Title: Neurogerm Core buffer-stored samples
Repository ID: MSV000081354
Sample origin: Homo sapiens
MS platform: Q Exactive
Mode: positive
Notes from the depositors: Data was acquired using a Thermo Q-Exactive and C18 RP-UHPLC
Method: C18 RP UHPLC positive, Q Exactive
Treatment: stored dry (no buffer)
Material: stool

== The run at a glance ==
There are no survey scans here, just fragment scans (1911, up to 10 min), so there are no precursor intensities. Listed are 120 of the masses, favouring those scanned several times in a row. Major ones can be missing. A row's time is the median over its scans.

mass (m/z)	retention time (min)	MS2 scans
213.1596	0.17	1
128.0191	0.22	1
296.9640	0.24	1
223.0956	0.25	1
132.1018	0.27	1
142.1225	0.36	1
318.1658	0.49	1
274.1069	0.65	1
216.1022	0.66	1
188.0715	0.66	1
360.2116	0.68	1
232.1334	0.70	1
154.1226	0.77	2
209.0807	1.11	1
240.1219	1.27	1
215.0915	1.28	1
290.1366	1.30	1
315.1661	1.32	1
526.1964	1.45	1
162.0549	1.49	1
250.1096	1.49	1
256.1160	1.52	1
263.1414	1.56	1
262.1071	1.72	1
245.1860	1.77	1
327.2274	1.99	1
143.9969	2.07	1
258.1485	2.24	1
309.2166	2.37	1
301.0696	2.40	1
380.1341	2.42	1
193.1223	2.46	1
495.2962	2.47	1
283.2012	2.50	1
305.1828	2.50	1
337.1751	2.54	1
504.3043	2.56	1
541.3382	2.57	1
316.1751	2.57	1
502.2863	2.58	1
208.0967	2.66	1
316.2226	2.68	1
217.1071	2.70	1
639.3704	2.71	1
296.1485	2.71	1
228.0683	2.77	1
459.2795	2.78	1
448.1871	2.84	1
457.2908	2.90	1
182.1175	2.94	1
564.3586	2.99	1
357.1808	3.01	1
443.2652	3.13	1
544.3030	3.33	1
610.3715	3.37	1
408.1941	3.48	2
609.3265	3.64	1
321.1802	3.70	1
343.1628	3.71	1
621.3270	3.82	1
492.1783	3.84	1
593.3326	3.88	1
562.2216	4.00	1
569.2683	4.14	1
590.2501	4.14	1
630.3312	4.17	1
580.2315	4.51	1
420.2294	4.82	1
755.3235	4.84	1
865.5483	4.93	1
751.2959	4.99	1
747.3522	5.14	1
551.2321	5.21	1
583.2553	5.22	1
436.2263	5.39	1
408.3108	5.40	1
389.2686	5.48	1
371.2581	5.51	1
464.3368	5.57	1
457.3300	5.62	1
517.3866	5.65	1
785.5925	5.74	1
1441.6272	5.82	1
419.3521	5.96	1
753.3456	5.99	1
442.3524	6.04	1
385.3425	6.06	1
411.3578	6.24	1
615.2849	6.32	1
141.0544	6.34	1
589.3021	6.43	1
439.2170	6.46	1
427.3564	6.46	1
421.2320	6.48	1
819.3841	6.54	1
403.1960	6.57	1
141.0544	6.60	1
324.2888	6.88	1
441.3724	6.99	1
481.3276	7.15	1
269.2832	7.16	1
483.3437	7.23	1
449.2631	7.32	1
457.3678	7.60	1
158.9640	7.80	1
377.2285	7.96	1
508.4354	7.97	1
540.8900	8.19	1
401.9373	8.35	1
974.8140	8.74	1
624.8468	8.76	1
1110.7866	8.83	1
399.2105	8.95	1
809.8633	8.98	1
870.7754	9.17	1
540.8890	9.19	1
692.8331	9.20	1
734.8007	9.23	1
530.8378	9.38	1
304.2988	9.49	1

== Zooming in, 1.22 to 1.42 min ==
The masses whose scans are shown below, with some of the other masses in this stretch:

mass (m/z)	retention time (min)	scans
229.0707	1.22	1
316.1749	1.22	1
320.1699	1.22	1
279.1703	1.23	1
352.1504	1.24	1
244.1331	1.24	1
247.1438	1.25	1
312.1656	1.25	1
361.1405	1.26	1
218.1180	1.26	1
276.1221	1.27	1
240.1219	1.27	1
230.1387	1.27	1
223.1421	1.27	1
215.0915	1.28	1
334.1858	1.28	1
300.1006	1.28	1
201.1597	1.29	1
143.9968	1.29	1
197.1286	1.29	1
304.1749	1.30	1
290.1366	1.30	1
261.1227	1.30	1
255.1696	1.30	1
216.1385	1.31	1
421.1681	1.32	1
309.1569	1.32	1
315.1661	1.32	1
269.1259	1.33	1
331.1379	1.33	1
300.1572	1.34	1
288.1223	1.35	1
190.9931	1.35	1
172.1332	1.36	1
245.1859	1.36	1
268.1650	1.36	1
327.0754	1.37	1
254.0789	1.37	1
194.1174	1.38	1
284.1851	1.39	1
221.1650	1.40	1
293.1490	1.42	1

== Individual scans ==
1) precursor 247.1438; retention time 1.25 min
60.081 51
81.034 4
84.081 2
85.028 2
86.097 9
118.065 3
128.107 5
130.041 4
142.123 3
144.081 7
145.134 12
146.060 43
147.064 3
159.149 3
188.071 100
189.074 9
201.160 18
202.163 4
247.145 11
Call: Formula C14H18N2O2, ion [M+H]+. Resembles Hypaphorine ([N+](C)(C)(C)C(Cc1c[nH]c2ccccc12)C(=O)[O-]) but not peak for peak; possibly an isomer. Compound class: Organic acids and derivatives / Carboxylic acids and derivatives.
Fragment ions:
- 60.081 C3H10N+ loss of C11H9NO2
- 118.065 C8H8N+ loss of C6H11NO2
- 144.081 C10H10N+ loss of C4H9NO2
- 146.060 C9H8NO+ loss of C5H11NO
- 188.071 C11H10NO2+ loss of C3H9N
- 247.145 C14H19N2O2+ precursor

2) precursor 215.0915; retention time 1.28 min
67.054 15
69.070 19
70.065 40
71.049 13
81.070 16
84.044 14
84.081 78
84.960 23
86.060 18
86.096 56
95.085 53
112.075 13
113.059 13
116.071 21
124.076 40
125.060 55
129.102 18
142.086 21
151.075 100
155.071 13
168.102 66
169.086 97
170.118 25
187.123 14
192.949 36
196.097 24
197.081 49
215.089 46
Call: Losses from the precursor: H2O to 197.081, CH2O2 to 169.086, C2H4O2 to 155.071, CH2O2 + H2O to 151.075. Low-mass fragments fit 155.071 C8H11O3+, 142.086 C7H12NO2+, 125.060 C7H9O2+, 124.076 C7H10NO+, 95.085 C7H11+, 86.060 C4H8NO+, 84.081 C5H10N+, 84.044 C4H6NO+, 81.070 C6H9+, 71.049 C4H7O+, 70.065 C4H8N+, 69.070 C5H9+, 67.054 C5H7+. Commonly read as 84.081 (lysine or pipecolate immonium), 70.065 (proline immonium), though other structures fit.

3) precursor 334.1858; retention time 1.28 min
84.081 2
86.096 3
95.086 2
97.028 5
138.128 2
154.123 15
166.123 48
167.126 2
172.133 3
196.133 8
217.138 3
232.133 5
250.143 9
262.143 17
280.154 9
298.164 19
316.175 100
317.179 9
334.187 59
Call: Ion C15H28NO7+, likely [M+H]+ of C15H27NO7; structure open.
Fragment ions:
- 97.028 C5H5O2+
- 154.123 C9H16NO+ loss of C6H12O6
- 166.123 C10H16NO+ loss of C5H12O6
- 196.133 C11H18NO2+ loss of C4H10O5
- 232.133 C14H18NO2+
- 250.143 C14H20NO3+
- 262.143 C15H20NO3+
- 280.154 C15H22NO4+ loss of 3 H2O
- 298.164 C15H24NO5+ loss of 2 H2O
- 316.175 C15H26NO6+ loss of H2O
- 334.187 C15H28NO7+ precursor

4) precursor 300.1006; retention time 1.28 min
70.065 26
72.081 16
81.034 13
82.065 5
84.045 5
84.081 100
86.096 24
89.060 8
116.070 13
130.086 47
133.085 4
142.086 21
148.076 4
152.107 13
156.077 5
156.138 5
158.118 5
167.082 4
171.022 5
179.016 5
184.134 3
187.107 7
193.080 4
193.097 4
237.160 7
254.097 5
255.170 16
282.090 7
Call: Ion C12H18N3O4S+, likely [M+H]+ of C12H17N3O4S; structure open.
Fragment ions:
- 70.065 C4H8N+
- 72.081 C4H10N+
- 81.034 C5H5O+
- 82.065 C5H8N+
- 84.045 C4H6NO+
- 84.081 C5H10N+
- 86.096 C5H12N+
- 89.060 C4H9O2+
- 116.070 C5H10NO2+ loss of C7H8N2O2S
- 130.086 C6H12NO2+ loss of C6H6N2O2S
- 142.086 C7H12NO2+ loss of C5H6N2O2S
- 148.076 C9H10NO+ loss of C3H8N2O3S
- 152.107 C9H14NO+ loss of C3H4N2O3S
- 156.077 C6H10N3O2+ loss of C6H8O2S
- 156.138 C9H18NO+ loss of C3N2O3S
- 158.118 C8H16NO2+ loss of C4H2N2O2S
- 171.022 C6H7N2O2S+ loss of C6H11NO2
- 179.016 C9H7O2S+ loss of C3H11N3O2
- 187.107 C8H15N2O3+ loss of C4H3NOS
- 193.097 C10H13N2O2+ loss of C2H5NO2S
- 282.090 C12H16N3O3S+ loss of H2O

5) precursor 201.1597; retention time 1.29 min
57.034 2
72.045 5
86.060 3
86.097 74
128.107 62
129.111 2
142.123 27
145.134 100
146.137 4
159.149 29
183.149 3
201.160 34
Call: Level 2: C10H20N2O2 | [M+H]+ | C(CCCCNC(C)=O)NC(=O)CC.
Fragment ions:
- 57.034 C3H5O+ loss of C7H16N2O
- 72.045 C3H6NO+ loss of C7H15NO
- 86.060 C4H8NO+ loss of C6H13NO
- 86.097 C5H12N+ loss of C5H9NO2
- 128.107 C7H14NO+ loss of C3H7NO
- 142.123 C8H16NO+ loss of C2H5NO
- 145.134 C7H17N2O+ loss of C3H4O
- 159.149 C8H19N2O+ loss of C2H2O
- 183.149 C10H19N2O+ loss of H2O
- 201.160 C10H21N2O2+ precursor

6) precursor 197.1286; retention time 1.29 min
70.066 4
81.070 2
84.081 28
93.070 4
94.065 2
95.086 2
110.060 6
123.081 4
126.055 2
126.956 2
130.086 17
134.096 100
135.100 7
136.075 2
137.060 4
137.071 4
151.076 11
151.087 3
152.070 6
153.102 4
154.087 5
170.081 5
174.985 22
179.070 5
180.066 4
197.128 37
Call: Ion C10H17N2O2+, likely [M+H]+ of C10H16N2O2; structure open. Likely class: Carboxylic acids and derivatives.
Fragment ions:
- 70.066 C4H8N+ loss of C6H9NO2
- 84.081 C5H10N+ loss of C5H7NO2
- 110.060 C6H8NO+ loss of C4H9NO
- 123.081 C8H11O+ loss of C2H6N2O
- 130.086 C6H12NO2+ loss of C4H5N
- 134.096 C9H12N+ loss of CH5NO2
- 137.071 C7H9N2O+ loss of C3H8O
- 151.076 C9H11O2+ loss of CH6N2
- 152.070 C8H10NO2+ loss of C2H7N
- 154.087 C8H12NO2+ loss of C2H5N
- 197.128 C10H17N2O2+ precursor
Structure candidates for C10H16N2O2 [M+H]+, most likely first:
- alpha-Amino-1H-pyrrole-1-hexanoic acid, NC(CCCCn1cccc1)C(=O)O: 35%
- Amyclenomycin, NC1C=CC(CCC(N)C(=O)O)C=C1: 6%
- something else: 59%

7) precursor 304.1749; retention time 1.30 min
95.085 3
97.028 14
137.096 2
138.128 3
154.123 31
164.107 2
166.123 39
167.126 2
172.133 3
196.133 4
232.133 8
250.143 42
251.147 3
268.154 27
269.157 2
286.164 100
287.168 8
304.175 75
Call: Ion C14H26NO6+, likely [M+H]+ of C14H25NO6; structure open.
Fragment ions:
- 97.028 C5H5O2+
- 154.123 C9H16NO+ loss of C5H10O5
- 166.123 C10H16NO+ loss of C4H10O5
- 196.133 C11H18NO2+ loss of C3H8O4
- 232.133 C14H18NO2+
- 250.143 C14H20NO3+ loss of 3 H2O
- 268.154 C14H22NO4+ loss of 2 H2O
- 286.164 C14H24NO5+ loss of H2O
- 304.175 C14H26NO6+ precursor
Structure candidates for C14H25NO6 [M+H]+, most likely first:
- O=C(O)CC1(CNCC2(O)OCC(O)C2O)CCCCC1 (in silico): 14%
- CC(C)CC1CC(=O)N(CC2(O)OCC(O)C(O)C2O)C1: 3%
- something else: 83%

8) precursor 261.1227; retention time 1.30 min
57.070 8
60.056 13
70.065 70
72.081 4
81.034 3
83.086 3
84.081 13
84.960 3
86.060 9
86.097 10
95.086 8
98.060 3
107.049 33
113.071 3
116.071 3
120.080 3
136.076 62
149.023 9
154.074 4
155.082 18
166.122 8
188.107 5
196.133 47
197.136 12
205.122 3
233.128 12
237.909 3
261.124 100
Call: Tentatively cyclo(tyrosyl-prolyl), O=C1NC(Cc2ccc(O)cc2)C(=O)N2CCCC12 or a related isomer (C14H16N2O3, [M+H]+).
Fragment ions:
- 57.070 C4H9+
- 70.065 C4H8N+ loss of C10H9NO3
- 72.081 C4H10N+ loss of C10H7NO3
- 83.086 C6H11+ loss of C8H6N2O3
- 84.081 C5H10N+ loss of C9H7NO3
- 86.060 C4H8NO+ loss of C10H9NO2
- 86.097 C5H12N+ loss of C9H5NO3
- 95.086 C7H11+ loss of C7H6N2O3
- 98.060 C5H8NO+ loss of C9H9NO2
- 107.049 C7H7O+ loss of C7H10N2O2
- 113.071 C5H9N2O+ loss of C9H8O2
- 116.071 C5H10NO2+ loss of C9H7NO
- 136.076 C8H10NO+ loss of C6H7NO2
- 149.023 C8H5O3+ loss of C6H12N2
- 155.082 C7H11N2O2+ loss of C7H6O
- 188.107 C12H14NO+ loss of C2H3NO2
- 233.128 C13H17N2O2+ loss of CO
- 261.124 C14H17N2O3+ precursor

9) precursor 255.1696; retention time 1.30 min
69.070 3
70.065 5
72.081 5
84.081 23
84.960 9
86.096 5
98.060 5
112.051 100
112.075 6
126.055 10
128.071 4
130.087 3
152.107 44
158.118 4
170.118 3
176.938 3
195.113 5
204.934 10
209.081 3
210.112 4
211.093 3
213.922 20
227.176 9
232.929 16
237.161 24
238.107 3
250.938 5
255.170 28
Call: Low-mass fragments fit 152.107 C9H14NO+, 86.096 C5H12N+, 84.081 C5H10N+, 70.065 C4H8N+. Commonly read as 84.081 (lysine or pipecolate immonium), though other structures fit.

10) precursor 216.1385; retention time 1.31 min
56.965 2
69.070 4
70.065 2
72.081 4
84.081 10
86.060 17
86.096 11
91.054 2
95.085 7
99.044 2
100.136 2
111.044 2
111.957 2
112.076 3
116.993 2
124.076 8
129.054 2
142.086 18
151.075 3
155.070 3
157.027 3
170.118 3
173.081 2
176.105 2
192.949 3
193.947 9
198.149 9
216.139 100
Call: Low-mass fragments fit 124.076 C7H10NO+, 112.076 C6H10NO+, 95.085 C7H11+, 91.054 C7H7+, 86.060 C4H8NO+, 84.081 C5H10N+, 72.081 C4H10N+, 70.065 C4H8N+, 69.070 C5H9+. Commonly read as 84.081 (lysine or pipecolate immonium), though other structures fit.

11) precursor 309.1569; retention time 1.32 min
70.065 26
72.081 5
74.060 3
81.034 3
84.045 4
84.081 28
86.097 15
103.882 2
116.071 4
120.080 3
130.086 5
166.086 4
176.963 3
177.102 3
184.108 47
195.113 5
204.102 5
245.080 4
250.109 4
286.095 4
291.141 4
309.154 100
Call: Low-mass fragments fit 130.086 C6H12NO2+, 120.080 C8H10N+, 116.071 C5H10NO2+, 86.097 C5H12N+, 84.081 C5H10N+, 84.045 C4H6NO+, 81.034 C5H5O+, 74.060 C3H8NO+, 72.081 C4H10N+, 70.065 C4H8N+. Commonly read as 86.097 (leucine or isoleucine immonium), 84.081 (lysine or pipecolate immonium), 70.065 (proline immonium), though other structures fit.

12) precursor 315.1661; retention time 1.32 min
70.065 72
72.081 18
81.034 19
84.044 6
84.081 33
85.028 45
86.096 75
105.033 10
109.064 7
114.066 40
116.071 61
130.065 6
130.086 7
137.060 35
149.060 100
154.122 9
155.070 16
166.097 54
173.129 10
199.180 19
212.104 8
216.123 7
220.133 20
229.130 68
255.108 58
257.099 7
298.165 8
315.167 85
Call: Tentative composition C13H23N4O5+.
Fragment ions:
- 70.065 C4H8N+
- 72.081 C4H10N+
- 81.034 C5H5O+
- 84.044 C4H6NO+
- 84.081 C5H10N+
- 85.028 C4H5O2+
- 86.096 C5H12N+
- 105.033 C7H5O+
- 109.064 C7H9O+
- 114.066 C4H8N3O+
- 116.071 C5H10NO2+ loss of C8H13N3O3
- 130.065 C9H8N+
- 130.086 C6H12NO2+ loss of C7H11N3O3
- 137.060 C8H9O2+ loss of C5H14N4O3
- 149.060 C9H9O2+ loss of C4H14N4O3
- 154.122 C9H16NO+ loss of C4H7N3O4
- 155.070 C8H11O3+ loss of C5H12N4O2
- 166.097 C8H12N3O+ loss of C5H11NO4
- 173.129 C8H17N2O2+ loss of C5H6N2O3
- 199.180 C11H23N2O+ loss of C2N2O4
- 212.104 C9H14N3O3+ loss of C4H9NO2
- 216.123 C10H18NO4+ loss of C3H5N3O
- 220.133 C11H16N4O+•
- 229.130 C9H17N4O3+ loss of C4H6O2
- 255.108 C10H15N4O4+ loss of C3H8O
- 315.167 C13H23N4O5+ precursor

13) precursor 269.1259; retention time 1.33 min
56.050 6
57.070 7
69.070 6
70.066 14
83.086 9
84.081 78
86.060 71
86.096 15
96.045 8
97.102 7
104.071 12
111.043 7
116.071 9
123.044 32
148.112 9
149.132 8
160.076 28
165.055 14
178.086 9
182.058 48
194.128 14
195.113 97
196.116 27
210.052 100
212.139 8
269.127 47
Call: Elutes with scan 1, and together they fit one molecule, C14H18N2O2, as [M+H]+ there and [M+Na]+ here. The ion is then C14H18N2NaO2+.
Fragment ions:
- 56.050 C3H6N+
- 57.070 C4H9+
- 69.070 C5H9+
- 70.066 C4H8N+ loss of C10H10NNaO2
- 83.086 C6H11+ loss of C8H7N2NaO2
- 84.081 C5H10N+ loss of C9H8NNaO2
- 86.060 C4H8NO+ loss of C10H10NNaO
- 86.096 C5H12N+ loss of C9H6NNaO2
- 96.045 C5H6NO+ loss of C9H12NNaO
- 97.102 C7H13+ loss of C7H5N2NaO2
- 104.071 C4H10NO2+ loss of C10H8NNa
- 111.043 C6H7O2+ loss of C8H11N2Na
- 116.071 C5H10NO2+ loss of C9H8NNa
- 123.044 C7H7O2+ loss of C7H11N2Na
- 148.112 C10H14N+ loss of C4H4NNaO2
- 149.132 C11H17+ loss of C3HN2NaO2
- 160.076 C10H10NO+ loss of C4H8NNaO
- 165.055 C10H8NNa+•
- 178.086 C10H12NO2+ loss of C4H6NNa
- 182.058 C10H9NNaO+ loss of C4H9NO
- 195.113 C10H15N2O2+ loss of C4H3Na
- 210.052 C11H9NNaO2+ loss of C3H9N
- 269.127 C14H18N2NaO2+ precursor

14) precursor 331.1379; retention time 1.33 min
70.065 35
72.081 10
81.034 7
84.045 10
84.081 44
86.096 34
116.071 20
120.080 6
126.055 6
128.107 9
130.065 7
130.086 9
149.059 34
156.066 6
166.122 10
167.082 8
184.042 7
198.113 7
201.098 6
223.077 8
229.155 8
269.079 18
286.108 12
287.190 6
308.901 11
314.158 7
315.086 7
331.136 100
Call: Low-mass fragments fit 167.082 C8H11N2O2+, 156.066 C7H10NO3+, 130.086 C6H12NO2+, 130.065 C9H8N+, 128.107 C7H14NO+, 120.080 C8H10N+, 116.071 C5H10NO2+, 86.096 C5H12N+, 84.081 C5H10N+, 84.045 C4H6NO+, 81.034 C5H5O+, 72.081 C4H10N+, 70.065 C4H8N+. Commonly read as 130.065 (indole methylene), 86.096 (leucine or isoleucine immonium), 84.081 (lysine or pipecolate immonium), though other structures fit.

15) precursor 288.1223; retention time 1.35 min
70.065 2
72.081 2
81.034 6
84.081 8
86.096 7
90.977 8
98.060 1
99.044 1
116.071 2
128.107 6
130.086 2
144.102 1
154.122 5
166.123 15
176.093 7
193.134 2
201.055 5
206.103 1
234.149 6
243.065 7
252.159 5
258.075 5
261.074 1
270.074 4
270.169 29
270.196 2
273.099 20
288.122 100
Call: Losses from the precursor: C2H7N to 243.065. Low-mass fragments fit 166.123 C10H16NO+, 130.086 C6H12NO2+, 128.107 C7H14NO+, 116.071 C5H10NO2+, 86.096 C5H12N+, 84.081 C5H10N+, 81.034 C5H5O+, 72.081 C4H10N+, 70.065 C4H8N+. Commonly read as 86.096 (leucine or isoleucine immonium), 84.081 (lysine or pipecolate immonium), though other structures fit.

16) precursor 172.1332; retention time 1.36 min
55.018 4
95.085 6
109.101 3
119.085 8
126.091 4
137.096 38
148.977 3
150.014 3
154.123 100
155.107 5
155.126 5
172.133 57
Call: Neutral formula C9H17NO2 ([M+H]+); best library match gabapentin, SMILES OC(=O)CC1(CN)CCCCC1. Compound class: Carboxylic acids and derivatives.
Fragment ions:
- 55.018 C3H3O+ loss of C6H15NO
- 95.085 C7H11+ loss of C2H7NO2
- 109.101 C8H13+ loss of CH5NO2
- 119.085 C9H11+ loss of 2 H2O + NH3
- 137.096 C9H13O+ loss of H2O + NH3
- 154.123 C9H16NO+ loss of H2O
- 155.107 C9H15O2+ loss of NH3
- 172.133 C9H18NO2+ precursor

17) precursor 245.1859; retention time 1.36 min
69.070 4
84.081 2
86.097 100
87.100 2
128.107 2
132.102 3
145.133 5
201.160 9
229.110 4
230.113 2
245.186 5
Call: Ion C12H25N2O3+, likely [M+H]+ of C12H24N2O3; structure open. Likely class: Carboxylic acids and derivatives.
Fragment ions:
- 69.070 C5H9+ loss of C7H16N2O3
- 86.097 C5H12N+ loss of C7H13NO3
- 145.133 C7H17N2O+ loss of C5H8O2
- 201.160 C10H21N2O2+ loss of C2H4O
- 245.186 C12H25N2O3+ precursor
Structure candidates for C12H24N2O3 [M+H]+, most likely first:
- Isoleucylisoleucine, CCC(C)C(N)C(=O)NC(C(=O)O)C(C)CC: 6%
- Leucylleucine, CC(C)CC(N)C(=O)NC(CC(C)C)C(=O)O: 5%
- H-Leu-Ile-OH, CCC(C)C(NC(=O)C(N)CC(C)C)C(=O)O: 5%
- H-Ile-Leu-OH, CCC(C)C(N)C(=O)NC(CC(C)C)C(=O)O: 4%
- something else: 80%

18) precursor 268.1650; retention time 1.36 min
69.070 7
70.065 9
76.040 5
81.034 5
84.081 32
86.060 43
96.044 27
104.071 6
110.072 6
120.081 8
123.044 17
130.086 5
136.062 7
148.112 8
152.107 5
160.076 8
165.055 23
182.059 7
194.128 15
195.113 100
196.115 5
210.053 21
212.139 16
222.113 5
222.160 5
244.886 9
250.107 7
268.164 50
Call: Tentative composition C13H22N3O3+.
Fragment ions:
- 69.070 C5H9+ loss of C8H13N3O3
- 70.065 C4H8N+ loss of C9H14N2O3
- 76.040 C2H6NO2+ loss of C11H16N2O
- 81.034 C5H5O+ loss of C8H17N3O2
- 84.081 C5H10N+ loss of C8H12N2O3
- 86.060 C4H8NO+ loss of C9H14N2O2
- 96.044 C5H6NO+ loss of C8H16N2O2
- 104.071 C4H10NO2+ loss of C9H12N2O
- 110.072 C5H8N3+ loss of C8H14O3
- 120.081 C8H10N+ loss of C5H12N2O3
- 123.044 C7H7O2+ loss of C6H15N3O
- 130.086 C6H12NO2+ loss of C7H10N2O
- 148.112 C10H14N+ loss of C3H8N2O3
- 152.107 C9H14NO+ loss of C4H8N2O2
- 160.076 C10H10NO+
- 165.055 C9H9O3+ loss of C4H13N3
- 194.128 C10H16N3O+ loss of C3H6O2
- 195.113 C10H15N2O2+ loss of C3H7NO
- 212.139 C10H18N3O2+ loss of C3H4O
- 222.113 C12H16NO3+ loss of CH6N2
- 222.160 C12H20N3O+ loss of CH2O2
- 268.164 C13H22N3O3+ precursor

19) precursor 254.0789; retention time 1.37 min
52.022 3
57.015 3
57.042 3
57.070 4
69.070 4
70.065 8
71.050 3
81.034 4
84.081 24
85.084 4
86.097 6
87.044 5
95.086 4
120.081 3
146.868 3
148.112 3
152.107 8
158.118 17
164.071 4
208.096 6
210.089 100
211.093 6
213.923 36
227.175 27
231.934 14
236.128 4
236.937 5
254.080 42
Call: Losses from the precursor: CO2 to 210.089. Low-mass fragments fit 158.118 C8H16NO2+, 86.097 C5H12N+, 84.081 C5H10N+, 70.065 C4H8N+. Commonly read as 84.081 (lysine or pipecolate immonium), though other structures fit.

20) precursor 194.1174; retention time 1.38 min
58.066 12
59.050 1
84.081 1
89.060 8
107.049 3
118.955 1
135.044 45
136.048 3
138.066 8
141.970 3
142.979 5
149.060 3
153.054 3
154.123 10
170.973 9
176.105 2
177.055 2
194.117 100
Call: Composition C11H16NO2+; not identified further.
Fragment ions:
- 58.066 C3H8N+ loss of C8H8O2
- 107.049 C7H7O+ loss of C4H9NO
- 135.044 C8H7O2+ loss of C3H9N
- 149.060 C9H9O2+ loss of C2H7N
- 194.117 C11H16NO2+ precursor
Structure candidates, most likely first:
- 4-[2-(methylamino)propyl]benzoic acid, CNC(C)Cc1ccc(C(=O)O)cc1 as [M+H]+: 6%
- 3,4-Methylenedioxy-N-methylamphetamine (MDMA), CNC(C)Cc1ccc2c(c1)OCO2 as [M+H]+: 6%
- (4-carboxyphenyl)methyl-trimethylazanium, C[N+](C)(C)Cc1ccc(C(=O)O)cc1 as [M]+: 5%
- something else: 83%

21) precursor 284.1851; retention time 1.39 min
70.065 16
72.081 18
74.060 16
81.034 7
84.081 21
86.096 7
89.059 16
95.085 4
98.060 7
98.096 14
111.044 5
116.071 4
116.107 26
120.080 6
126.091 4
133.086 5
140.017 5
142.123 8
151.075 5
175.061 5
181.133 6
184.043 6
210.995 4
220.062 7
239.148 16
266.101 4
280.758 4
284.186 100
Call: Tentative composition C15H26NO4+.
Fragment ions:
- 70.065 C4H8N+
- 72.081 C4H10N+
- 74.060 C3H8NO+
- 81.034 C5H5O+
- 84.081 C5H10N+
- 86.096 C5H12N+ loss of C10H14O4
- 95.085 C7H11+ loss of C8H15NO4
- 98.060 C5H8NO+ loss of C10H18O3
- 98.096 C6H12N+ loss of C9H14O4
- 111.044 C6H7O2+ loss of C9H19NO2
- 116.071 C5H10NO2+ loss of C10H16O2
- 116.107 C6H14NO+ loss of C9H12O3
- 120.080 C8H10N+ loss of C7H16O4
- 126.091 C7H12NO+ loss of C8H14O3
- 142.123 C8H16NO+ loss of C7H10O3
- 151.075 C9H11O2+ loss of C6H15NO2
- 284.186 C15H26NO4+ precursor

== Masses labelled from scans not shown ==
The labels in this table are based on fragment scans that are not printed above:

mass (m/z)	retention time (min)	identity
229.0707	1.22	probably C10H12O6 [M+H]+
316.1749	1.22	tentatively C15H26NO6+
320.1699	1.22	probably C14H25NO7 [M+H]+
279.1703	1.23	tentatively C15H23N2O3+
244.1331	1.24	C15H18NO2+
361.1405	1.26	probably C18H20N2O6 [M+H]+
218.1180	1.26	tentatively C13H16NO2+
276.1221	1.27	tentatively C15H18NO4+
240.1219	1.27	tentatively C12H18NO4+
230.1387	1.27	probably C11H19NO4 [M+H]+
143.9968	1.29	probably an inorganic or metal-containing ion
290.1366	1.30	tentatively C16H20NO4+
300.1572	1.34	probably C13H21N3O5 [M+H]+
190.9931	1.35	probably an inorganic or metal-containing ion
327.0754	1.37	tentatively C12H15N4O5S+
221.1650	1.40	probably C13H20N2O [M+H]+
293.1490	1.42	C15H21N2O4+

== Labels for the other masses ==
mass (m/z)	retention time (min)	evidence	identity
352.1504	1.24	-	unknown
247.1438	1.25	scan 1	tentatively Hypaphorine or an isomer, C14H18N2O2 [M+H]+
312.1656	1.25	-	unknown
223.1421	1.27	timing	probably [M+Na]+ of the molecule that gives 201.1597 (putatively CCC(=O)NCCCCCNC(C)=O)
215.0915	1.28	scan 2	unknown
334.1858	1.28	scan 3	probably C15H27NO7 [M+H]+
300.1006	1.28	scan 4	probably C12H17N3O4S [M+H]+
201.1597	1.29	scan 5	putatively CCC(=O)NCCCCCNC(C)=O, C10H20N2O2 [M+H]+
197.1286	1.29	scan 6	probably C10H16N2O2 [M+H]+
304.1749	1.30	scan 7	probably C14H25NO6 [M+H]+
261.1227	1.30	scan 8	tentatively cyclo(tyrosyl-prolyl) or an isomer, C14H16N2O3 [M+H]+
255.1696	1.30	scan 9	unknown
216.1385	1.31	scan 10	unknown
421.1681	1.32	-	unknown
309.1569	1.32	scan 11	unknown
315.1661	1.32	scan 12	tentatively C13H23N4O5+
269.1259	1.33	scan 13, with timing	probably [M+Na]+ of the molecule that gives 247.1438 (tentatively Hypaphorine or an isomer)
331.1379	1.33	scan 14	unknown
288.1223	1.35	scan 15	unknown
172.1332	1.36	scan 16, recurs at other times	putatively gabapentin, C9H17NO2 [M+H]+ (perhaps background, or a peak's tail)
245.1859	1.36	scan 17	probably C12H24N2O3 [M+H]+
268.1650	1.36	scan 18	tentatively C13H22N3O3+
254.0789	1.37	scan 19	unknown
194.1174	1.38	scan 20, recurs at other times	C11H16NO2+ (perhaps background, or a peak's tail)
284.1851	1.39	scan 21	tentatively C15H26NO4+

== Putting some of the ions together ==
- At 1.25 min, 2 masses probably come from one molecule, tentatively Hypaphorine or an isomer (C14H18N2O2): 247.1438 [M+H]+ and 269.1259 [M+Na]+.
- At 1.29 min, 2 masses probably come from one molecule, putatively CCC(=O)NCCCCCNC(C)=O (C10H20N2O2): 201.1597 [M+H]+ and 223.1421 [M+Na]+.